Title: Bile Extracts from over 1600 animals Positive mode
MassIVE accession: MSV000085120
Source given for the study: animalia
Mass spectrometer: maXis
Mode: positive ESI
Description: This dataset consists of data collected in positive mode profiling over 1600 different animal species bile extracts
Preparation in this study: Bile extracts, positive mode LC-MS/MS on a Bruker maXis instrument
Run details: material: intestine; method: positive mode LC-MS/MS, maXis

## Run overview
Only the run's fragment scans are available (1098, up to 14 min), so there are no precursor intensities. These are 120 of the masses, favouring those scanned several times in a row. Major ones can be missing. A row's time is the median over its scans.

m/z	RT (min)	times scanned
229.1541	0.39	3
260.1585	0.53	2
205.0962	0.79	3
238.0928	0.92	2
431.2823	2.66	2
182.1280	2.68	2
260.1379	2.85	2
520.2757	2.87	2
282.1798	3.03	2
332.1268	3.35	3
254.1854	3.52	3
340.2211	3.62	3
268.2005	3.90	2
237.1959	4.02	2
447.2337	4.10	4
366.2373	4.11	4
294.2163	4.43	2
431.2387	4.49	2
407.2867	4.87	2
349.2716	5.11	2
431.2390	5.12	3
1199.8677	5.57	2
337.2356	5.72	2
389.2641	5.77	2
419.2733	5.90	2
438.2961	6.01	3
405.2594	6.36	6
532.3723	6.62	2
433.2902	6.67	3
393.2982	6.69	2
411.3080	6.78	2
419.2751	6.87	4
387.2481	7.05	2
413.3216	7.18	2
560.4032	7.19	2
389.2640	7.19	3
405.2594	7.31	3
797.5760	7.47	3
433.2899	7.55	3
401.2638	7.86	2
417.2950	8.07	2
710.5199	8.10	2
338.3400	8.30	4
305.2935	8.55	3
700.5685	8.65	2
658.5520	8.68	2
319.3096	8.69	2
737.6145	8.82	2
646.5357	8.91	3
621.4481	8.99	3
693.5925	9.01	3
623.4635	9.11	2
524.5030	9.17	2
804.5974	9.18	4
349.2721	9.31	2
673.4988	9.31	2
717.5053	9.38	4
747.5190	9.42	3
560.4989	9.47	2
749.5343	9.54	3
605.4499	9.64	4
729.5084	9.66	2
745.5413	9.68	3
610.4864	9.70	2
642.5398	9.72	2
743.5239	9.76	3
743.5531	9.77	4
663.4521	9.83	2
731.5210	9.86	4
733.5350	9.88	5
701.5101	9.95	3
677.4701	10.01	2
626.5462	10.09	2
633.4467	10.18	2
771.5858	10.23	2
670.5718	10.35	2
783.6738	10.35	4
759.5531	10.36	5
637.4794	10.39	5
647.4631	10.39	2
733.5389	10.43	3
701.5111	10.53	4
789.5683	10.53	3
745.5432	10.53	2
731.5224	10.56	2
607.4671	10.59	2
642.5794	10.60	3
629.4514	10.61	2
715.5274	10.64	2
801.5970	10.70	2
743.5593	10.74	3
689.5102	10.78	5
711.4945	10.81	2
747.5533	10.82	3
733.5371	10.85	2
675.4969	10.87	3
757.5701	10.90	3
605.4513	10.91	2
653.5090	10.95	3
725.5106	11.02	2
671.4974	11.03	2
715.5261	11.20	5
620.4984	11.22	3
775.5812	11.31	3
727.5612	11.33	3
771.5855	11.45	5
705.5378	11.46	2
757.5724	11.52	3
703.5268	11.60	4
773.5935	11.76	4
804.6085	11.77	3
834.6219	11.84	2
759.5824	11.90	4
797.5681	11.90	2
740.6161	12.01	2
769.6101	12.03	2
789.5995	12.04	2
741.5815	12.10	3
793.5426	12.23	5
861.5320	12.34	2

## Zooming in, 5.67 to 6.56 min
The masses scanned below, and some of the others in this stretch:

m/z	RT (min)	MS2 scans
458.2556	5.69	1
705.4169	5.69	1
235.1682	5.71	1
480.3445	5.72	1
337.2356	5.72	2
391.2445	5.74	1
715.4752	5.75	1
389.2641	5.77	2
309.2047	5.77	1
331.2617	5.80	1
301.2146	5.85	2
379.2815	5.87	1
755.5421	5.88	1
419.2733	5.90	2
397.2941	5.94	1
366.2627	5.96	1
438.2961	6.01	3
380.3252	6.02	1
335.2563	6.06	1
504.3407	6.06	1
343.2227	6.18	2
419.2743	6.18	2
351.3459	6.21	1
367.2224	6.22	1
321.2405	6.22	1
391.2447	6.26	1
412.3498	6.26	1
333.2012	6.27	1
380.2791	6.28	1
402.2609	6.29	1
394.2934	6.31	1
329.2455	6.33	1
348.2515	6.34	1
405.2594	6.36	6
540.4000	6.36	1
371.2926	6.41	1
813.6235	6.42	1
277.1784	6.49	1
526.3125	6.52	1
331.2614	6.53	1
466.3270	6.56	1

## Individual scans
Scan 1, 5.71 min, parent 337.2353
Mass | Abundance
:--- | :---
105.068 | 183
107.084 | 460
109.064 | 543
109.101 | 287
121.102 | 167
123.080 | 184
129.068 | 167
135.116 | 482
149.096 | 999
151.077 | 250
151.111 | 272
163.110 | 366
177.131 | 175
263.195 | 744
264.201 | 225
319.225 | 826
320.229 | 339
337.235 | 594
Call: Ion formula C20H33O4+; adduct and structure open. Estimated probability 1.00.
Peaks:
- 105.068 C8H9+
- 107.084 C8H11+
- 109.064 C7H9O+
- 109.101 C8H13+
- 121.102 C9H13+
- 123.080 C8H11O+
- 135.116 C10H15+
- 149.096 C10H13O+
- 151.111 C10H15O+
- 163.110 C11H15O+
- 319.225 C20H31O3+ (H2O lost)
- 337.235 C20H33O4+ (precursor)

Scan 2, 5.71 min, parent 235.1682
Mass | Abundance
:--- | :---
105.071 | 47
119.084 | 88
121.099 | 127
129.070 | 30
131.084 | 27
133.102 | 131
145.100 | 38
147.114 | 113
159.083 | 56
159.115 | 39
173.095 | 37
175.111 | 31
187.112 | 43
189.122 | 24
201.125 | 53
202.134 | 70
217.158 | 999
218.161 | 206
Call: [M+H]+ of C15H22O2; a weak lead is Valerenic acid, CC(=CC1CCC(C)C2CCC(C)=C12)C(=O)O or something close to it. Estimated probability 0.54.
Chance of each structure for C15H22O2 [M+H]+:
- Valerenic acid, CC(=CC1CCC(C)C2CCC(C)=C12)C(=O)O (0.21)
- something else (0.79)
Peaks:
- 105.071 C8H9+
- 119.084 C9H11+
- 121.099 C9H13+
- 133.102 C10H13+
- 187.112 C13H15O+
- 201.125 C14H17O+
- 217.158 C15H21O+ (H2O lost)

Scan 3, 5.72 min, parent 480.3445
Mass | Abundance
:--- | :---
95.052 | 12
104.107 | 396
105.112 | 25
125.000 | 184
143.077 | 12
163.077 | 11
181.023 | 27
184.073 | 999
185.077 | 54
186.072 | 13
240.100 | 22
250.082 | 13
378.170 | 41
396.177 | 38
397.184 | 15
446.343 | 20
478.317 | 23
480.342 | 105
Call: C24H51NO6P+; most likely C24H50NO6P as [M+H]+. No structure assigned. Estimated probability 0.96. Class: Glycerophospholipids.
Peaks:
- 104.107 C5H14NO+
- 125.000 C2H6O4P+
- 184.073 C5H15NO4P+
- 480.342 C24H51NO6P+ (precursor)

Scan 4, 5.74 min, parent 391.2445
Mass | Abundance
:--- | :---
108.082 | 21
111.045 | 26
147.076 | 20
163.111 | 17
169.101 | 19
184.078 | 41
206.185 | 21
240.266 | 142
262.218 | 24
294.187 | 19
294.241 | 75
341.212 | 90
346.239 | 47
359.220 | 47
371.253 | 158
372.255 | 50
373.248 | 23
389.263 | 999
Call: Ion formula probably C21H36NaO5+. This spectrum alone may not be enough to confirm it. Much of the strong signal is not assigned to this ion.

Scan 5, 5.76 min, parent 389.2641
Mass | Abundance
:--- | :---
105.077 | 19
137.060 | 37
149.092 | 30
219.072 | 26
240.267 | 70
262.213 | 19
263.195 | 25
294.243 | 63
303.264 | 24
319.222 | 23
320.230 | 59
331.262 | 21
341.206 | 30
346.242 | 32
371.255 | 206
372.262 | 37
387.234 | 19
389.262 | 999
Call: Mass differences fit H2O to 371.255, C3H2O3 to 303.264. Tentative formulas, best first: C19H37N2O6+, score 0.31.

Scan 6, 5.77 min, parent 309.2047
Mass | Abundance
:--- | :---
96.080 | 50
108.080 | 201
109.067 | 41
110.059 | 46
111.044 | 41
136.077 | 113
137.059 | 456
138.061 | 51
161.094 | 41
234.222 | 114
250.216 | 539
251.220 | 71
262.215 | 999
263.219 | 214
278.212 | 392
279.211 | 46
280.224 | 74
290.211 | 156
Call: Ion formula probably C18H29O4+. A better scan would help confirm this. Much of the strong signal is not assigned to this ion.

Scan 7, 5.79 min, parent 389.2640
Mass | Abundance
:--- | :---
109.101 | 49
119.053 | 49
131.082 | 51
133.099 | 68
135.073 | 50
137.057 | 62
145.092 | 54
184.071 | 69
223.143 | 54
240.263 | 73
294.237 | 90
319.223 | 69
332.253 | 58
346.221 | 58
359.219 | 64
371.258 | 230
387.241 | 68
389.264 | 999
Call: By mass alone: 109.101 C8H13+.

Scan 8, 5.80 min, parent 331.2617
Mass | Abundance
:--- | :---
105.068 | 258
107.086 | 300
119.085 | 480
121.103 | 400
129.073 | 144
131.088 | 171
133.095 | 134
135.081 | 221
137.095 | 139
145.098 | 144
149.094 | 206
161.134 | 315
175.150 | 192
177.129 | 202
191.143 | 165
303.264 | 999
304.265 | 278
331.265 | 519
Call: Ion formula C22H35O2+; adduct and structure open. A better scan would help confirm this.

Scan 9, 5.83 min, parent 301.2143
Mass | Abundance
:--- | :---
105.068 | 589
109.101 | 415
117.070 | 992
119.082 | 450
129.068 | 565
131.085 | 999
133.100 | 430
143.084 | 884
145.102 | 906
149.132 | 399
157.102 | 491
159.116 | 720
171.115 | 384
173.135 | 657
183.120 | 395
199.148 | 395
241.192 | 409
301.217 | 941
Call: Ion formula C20H29O2+; adduct and structure open. Estimated probability 1.00.
Peaks:
- 109.101 C8H13+
- 117.070 C9H9+
- 129.068 C10H9+
- 131.085 C10H11+
- 133.100 C10H13+
- 143.084 C11H11+
- 145.102 C11H13+
- 149.132 C11H17+
- 157.102 C12H13+
- 159.116 C12H15+
- 171.115 C13H15+
- 199.148 C15H19+
- 241.192 C18H25+ (C2H4O2 lost)
- 301.217 C20H29O2+ (precursor)

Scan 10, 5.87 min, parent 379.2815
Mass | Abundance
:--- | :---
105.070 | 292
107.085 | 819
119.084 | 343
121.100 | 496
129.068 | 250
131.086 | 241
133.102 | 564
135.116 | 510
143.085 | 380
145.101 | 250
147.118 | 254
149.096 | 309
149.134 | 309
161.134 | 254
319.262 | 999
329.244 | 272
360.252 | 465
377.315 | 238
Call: Ion formula probably C23H39O4+. Estimated probability 0.80.
Peaks:
- 105.070 C8H9+
- 107.085 C8H11+
- 119.084 C9H11+
- 121.100 C9H13+
- 129.068 C10H9+
- 131.086 C10H11+
- 133.102 C10H13+
- 135.116 C10H15+
- 143.085 C11H11+
- 145.101 C11H13+
- 147.118 C11H15+
- 149.096 C10H13O+
- 319.262 C21H35O2+ (C2H4O2 lost)
- 329.244 C22H33O2+

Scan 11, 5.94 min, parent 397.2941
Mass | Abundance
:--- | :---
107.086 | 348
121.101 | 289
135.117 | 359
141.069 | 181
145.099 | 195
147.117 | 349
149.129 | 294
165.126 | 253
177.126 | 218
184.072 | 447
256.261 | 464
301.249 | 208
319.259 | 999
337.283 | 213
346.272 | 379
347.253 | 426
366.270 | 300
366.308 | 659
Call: By mass alone: 147.117 C11H15+, 135.117 C10H15+, 121.101 C9H13+, 107.086 C8H11+.

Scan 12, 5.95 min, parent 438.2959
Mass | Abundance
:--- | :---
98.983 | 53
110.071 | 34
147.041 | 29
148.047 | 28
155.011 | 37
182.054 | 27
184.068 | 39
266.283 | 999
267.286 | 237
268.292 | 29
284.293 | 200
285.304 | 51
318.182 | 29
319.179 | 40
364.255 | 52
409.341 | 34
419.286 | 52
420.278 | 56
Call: Ion formula probably C21H45NO6P+. A better scan would help confirm this. Estimated probability 0.82.
Peaks:
- 98.983 H4O4P+
- 266.283 C18H36N+
- 284.293 C18H38NO+

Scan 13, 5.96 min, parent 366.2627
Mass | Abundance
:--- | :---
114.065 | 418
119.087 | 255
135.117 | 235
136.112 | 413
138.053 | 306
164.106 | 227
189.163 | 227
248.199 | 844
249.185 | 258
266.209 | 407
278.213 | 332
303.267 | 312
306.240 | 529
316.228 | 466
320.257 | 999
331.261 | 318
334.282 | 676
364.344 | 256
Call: C21H36NO4+; most likely C21H35NO4 as [M+H]+. No structure assigned. Estimated probability 0.82.
Peaks:
- 135.117 C10H15+
- 136.112 C9H14N+
- 138.053 C7H8NO2+
- 164.106 C10H14NO+
- 189.163 C14H21+
- 248.199 C16H26NO+
- 249.185 C16H25O2+
- 266.209 C16H28NO2+
- 278.213 C17H28NO2+ (C4H8O2 lost)
- 306.240 C19H32NO2+ (C2H4O2 lost)
- 316.228 C20H30NO2+
- 320.257 C20H34NO2+ (CH2O2 lost)

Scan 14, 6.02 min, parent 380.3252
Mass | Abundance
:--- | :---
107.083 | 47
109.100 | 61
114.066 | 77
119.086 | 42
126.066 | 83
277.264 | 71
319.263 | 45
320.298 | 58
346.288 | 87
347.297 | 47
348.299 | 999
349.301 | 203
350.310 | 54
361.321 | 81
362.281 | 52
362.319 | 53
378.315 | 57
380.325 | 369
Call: Ion formula probably C22H42N3O2+. A better scan would help confirm this. Estimated probability 0.64.
Peaks:
- 109.100 C8H13+
- 114.066 C4H8N3O+
- 119.086 C9H11+
- 126.066 C5H8N3O+
- 277.264 C18H33N2+
- 319.263 C21H35O2+ (CH7N3 lost)
- 348.299 C21H38N3O+ (CH4O lost)
- 380.325 C22H42N3O2+ (precursor)

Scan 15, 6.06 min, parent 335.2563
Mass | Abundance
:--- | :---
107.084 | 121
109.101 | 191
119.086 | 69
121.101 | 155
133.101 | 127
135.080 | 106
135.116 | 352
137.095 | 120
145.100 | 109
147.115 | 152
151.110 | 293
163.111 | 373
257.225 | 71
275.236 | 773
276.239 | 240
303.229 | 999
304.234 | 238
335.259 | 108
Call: C21H35O3+; most likely C21H34O3 as [M+H]+. No structure assigned. Estimated probability 0.87.
Peaks:
- 107.084 C8H11+
- 109.101 C8H13+
- 119.086 C9H11+
- 121.101 C9H13+
- 133.101 C10H13+
- 135.080 C9H11O+
- 135.116 C10H15+
- 137.095 C9H13O+
- 145.100 C11H13+
- 147.115 C11H15+
- 151.110 C10H15O+
- 163.111 C11H15O+
- 257.225 C19H29+ (C2H6O3 lost)
- 275.236 C19H31O+ (C2H4O2 lost)
- 303.229 C20H31O2+ (CH4O lost)
- 335.259 C21H35O3+ (precursor)

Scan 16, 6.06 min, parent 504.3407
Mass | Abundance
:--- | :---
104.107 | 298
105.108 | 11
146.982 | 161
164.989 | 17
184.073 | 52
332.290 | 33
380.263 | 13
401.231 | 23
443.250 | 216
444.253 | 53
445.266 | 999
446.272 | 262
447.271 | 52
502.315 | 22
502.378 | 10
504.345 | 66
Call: Tentatively the lipid LPC O-16:0 (C24H52NO6P, [M+Na]+). Estimated probability 0.62.
Peaks:
- 104.107 C5H14NO+
- 146.982 C2H5NaO4P+
- 445.266 C21H43NaO6P+ (C3H9N lost)
- 504.345 C24H52NNaO6P+ (precursor)

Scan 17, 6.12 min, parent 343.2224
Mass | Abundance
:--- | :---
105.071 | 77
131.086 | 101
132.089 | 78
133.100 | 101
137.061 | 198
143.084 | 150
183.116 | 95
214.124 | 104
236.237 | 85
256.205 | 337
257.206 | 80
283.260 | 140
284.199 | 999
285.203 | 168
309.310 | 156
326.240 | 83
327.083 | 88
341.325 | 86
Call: Ion formula probably C20H32NaO3+. A better scan would help confirm this. Much of the strong signal is not assigned to this ion.

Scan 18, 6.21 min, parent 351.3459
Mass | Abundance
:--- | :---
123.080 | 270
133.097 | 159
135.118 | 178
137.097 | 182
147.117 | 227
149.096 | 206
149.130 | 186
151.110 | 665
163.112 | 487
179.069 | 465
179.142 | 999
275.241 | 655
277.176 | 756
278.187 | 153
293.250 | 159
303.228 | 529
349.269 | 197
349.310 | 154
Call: By mass alone: 147.117 C11H15+.

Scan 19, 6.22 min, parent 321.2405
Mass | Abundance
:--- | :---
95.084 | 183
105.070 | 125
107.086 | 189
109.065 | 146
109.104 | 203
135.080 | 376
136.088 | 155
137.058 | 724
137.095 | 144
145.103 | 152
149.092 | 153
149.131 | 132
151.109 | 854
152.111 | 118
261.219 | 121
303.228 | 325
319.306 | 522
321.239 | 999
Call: Ion formula C20H33O3+; adduct and structure open.

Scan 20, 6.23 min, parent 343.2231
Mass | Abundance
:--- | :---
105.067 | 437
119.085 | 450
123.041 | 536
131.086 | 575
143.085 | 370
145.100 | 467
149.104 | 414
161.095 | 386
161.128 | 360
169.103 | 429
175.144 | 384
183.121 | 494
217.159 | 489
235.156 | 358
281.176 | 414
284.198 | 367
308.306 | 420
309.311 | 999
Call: Ion formula probably C20H32NaO3+. A better scan would help confirm this.

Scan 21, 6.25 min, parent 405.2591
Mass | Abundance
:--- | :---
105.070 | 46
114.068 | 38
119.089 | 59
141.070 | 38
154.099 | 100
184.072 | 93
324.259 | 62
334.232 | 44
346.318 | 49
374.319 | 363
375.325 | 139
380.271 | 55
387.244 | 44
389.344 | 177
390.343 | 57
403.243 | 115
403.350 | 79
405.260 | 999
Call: By mass alone: 141.070 C11H9+, 105.070 C8H9+.

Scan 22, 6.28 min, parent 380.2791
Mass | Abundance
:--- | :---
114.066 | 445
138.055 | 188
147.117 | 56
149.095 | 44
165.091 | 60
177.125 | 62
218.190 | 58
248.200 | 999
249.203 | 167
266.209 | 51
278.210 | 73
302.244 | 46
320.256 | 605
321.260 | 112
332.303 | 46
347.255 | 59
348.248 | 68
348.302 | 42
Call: Ion formula probably C22H38NO4+. Estimated probability 0.77.
Peaks:
- 138.055 C7H8NO2+
- 147.117 C11H15+
- 149.095 C10H13O+
- 165.091 C10H13O2+
- 218.190 C15H24N+
- 248.200 C16H26NO+
- 266.209 C16H28NO2+
- 278.210 C17H28NO2+
- 320.256 C20H34NO2+ (C2H4O2 lost)

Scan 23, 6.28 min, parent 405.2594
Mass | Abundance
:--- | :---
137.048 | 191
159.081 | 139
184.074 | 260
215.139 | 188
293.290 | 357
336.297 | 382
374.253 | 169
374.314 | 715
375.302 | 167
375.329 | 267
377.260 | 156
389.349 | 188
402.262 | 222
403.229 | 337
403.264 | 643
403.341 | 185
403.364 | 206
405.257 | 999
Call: No annotation.

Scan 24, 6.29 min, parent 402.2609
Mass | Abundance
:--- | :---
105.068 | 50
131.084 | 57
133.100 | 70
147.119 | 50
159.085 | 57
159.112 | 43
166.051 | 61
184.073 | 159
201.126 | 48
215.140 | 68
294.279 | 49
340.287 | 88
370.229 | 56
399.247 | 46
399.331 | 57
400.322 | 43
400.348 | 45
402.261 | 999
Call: No confident match or formula.

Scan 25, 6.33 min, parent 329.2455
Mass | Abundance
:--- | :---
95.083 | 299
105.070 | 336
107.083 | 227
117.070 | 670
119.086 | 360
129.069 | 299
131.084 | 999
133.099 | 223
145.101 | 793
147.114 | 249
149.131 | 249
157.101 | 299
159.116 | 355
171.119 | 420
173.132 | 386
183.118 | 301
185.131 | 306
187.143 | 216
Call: Ion formula C22H33O2+; adduct and structure open. Estimated probability 1.00.
Peaks:
- 105.070 C8H9+
- 117.070 C9H9+
- 119.086 C9H11+
- 129.069 C10H9+
- 131.084 C10H11+
- 145.101 C11H13+
- 149.131 C11H17+
- 157.101 C12H13+
- 159.116 C12H15+
- 173.132 C13H17+
- 185.131 C14H17+

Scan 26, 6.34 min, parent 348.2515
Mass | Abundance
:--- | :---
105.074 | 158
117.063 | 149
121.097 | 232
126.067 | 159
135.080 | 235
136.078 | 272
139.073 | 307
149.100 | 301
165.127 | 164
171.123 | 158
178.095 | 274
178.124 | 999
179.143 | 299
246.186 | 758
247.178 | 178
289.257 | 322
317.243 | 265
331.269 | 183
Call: Ion formula probably C21H34NO3+.

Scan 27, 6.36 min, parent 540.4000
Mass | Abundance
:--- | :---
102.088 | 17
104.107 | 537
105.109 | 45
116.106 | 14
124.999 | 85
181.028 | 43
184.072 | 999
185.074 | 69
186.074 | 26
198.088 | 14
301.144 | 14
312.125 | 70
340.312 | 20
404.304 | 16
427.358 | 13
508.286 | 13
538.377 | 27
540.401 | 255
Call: C27H59NO7P+; most likely C27H58NO7P as [M+H]+. No structure assigned. Estimated probability 0.93. Class: Glycerophospholipids.
Chance of each structure for C27H58NO7P [M+H]+:
- CCCCCCCCCCCCCCCCC(COCC(O)COP(=O)([O-])OCC[N+](C)(C)C)OC (in silico) (0.12)
- CCCCCCCCCCCCCCCCCC(O)COCC(O)COP(=O)([O-])OCC[N+](C)(C)C (in silico) (0.04)
- something else (0.84)
Peaks:
- 104.107 C5H14NO+
- 124.999 C2H6O4P+
- 184.072 C5H15NO4P+
- 540.401 C27H59NO7P+ (precursor)

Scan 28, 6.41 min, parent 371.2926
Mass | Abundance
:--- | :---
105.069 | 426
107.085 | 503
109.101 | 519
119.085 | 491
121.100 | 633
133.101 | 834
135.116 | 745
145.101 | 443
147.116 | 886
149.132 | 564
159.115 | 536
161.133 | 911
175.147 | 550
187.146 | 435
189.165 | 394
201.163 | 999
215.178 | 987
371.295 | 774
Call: Ion formula C25H39O2+; adduct and structure open. Estimated probability 1.00.
Peaks:
- 105.069 C8H9+
- 107.085 C8H11+
- 109.101 C8H13+
- 119.085 C9H11+
- 121.100 C9H13+
- 133.101 C10H13+
- 135.116 C10H15+
- 145.101 C11H13+
- 147.116 C11H15+
- 149.132 C11H17+
- 159.115 C12H15+
- 161.133 C12H17+
- 175.147 C13H19+
- 187.146 C14H19+
- 189.165 C14H21+
- 201.163 C15H21+
- 215.178 C16H23+
- 371.295 C25H39O2+ (precursor)

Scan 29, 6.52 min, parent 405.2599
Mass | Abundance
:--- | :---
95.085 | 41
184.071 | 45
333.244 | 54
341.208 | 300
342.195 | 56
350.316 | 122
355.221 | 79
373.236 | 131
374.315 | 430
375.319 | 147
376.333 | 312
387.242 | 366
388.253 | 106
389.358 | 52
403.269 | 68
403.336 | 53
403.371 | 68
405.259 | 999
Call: Ion formula probably C22H38NaO5+. Much of the strong signal is not assigned to this ion.

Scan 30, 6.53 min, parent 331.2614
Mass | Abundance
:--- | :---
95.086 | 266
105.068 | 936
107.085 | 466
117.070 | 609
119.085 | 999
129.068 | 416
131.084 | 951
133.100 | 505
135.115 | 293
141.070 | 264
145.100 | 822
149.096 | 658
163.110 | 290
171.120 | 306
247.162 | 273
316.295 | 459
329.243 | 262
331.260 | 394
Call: Tentatively the lipid FA 22:5 (C22H34O2, [M+H]+). Estimated probability 0.51.
Peaks:
- 95.086 C7H11+
- 107.085 C8H11+
- 117.070 C9H9+
- 119.085 C9H11+
- 131.084 C10H11+
- 133.100 C10H13+
- 135.115 C10H15+
- 141.070 C11H9+
- 145.100 C11H13+
- 149.096 C10H13O+
- 163.110 C11H15O+
- 331.260 C22H35O2+ (precursor)

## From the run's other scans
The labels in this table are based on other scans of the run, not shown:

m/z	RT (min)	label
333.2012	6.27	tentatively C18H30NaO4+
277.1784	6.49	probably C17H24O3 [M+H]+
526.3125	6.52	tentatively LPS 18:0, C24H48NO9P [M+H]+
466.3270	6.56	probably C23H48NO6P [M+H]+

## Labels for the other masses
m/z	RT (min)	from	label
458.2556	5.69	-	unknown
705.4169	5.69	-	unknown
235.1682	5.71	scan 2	tentatively Valerenic acid or an isomer, C15H22O2 [M+H]+
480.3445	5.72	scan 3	probably C24H50NO6P [M+H]+
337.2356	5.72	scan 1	C20H33O4+
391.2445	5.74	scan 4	tentatively C21H36NaO5+ (the spectrum may be mixed)
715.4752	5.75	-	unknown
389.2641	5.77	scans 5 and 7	unknown
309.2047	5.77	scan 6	tentatively C18H29O4+ (the spectrum may be mixed)
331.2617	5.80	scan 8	probably C22H35O2+
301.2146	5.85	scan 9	C20H29O2+
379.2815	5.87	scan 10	tentatively C23H39O4+
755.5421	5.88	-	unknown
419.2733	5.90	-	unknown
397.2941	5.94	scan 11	unknown
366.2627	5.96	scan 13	probably C21H35NO4 [M+H]+
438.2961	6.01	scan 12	tentatively C21H45NO6P+
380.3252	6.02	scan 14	tentatively C22H42N3O2+
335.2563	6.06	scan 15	probably C21H34O3 [M+H]+
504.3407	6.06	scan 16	tentatively LPC O-16:0, C24H52NO6P [M+Na]+
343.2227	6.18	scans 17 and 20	tentatively C20H32NaO3+ (the spectrum may be mixed)
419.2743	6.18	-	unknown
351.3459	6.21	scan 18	unknown
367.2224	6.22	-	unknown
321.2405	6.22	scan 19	probably C20H33O3+
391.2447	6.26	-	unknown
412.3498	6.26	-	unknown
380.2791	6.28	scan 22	tentatively C22H38NO4+
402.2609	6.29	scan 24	unknown
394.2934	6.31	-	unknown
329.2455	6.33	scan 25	C22H33O2+
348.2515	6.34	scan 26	tentatively C21H34NO3+
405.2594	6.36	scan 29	tentatively C22H38NaO5+ (the spectrum may be mixed)
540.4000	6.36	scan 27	probably C27H58NO7P [M+H]+
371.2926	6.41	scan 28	C25H39O2+
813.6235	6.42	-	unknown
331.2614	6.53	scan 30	tentatively FA 22:5, C22H34O2 [M+H]+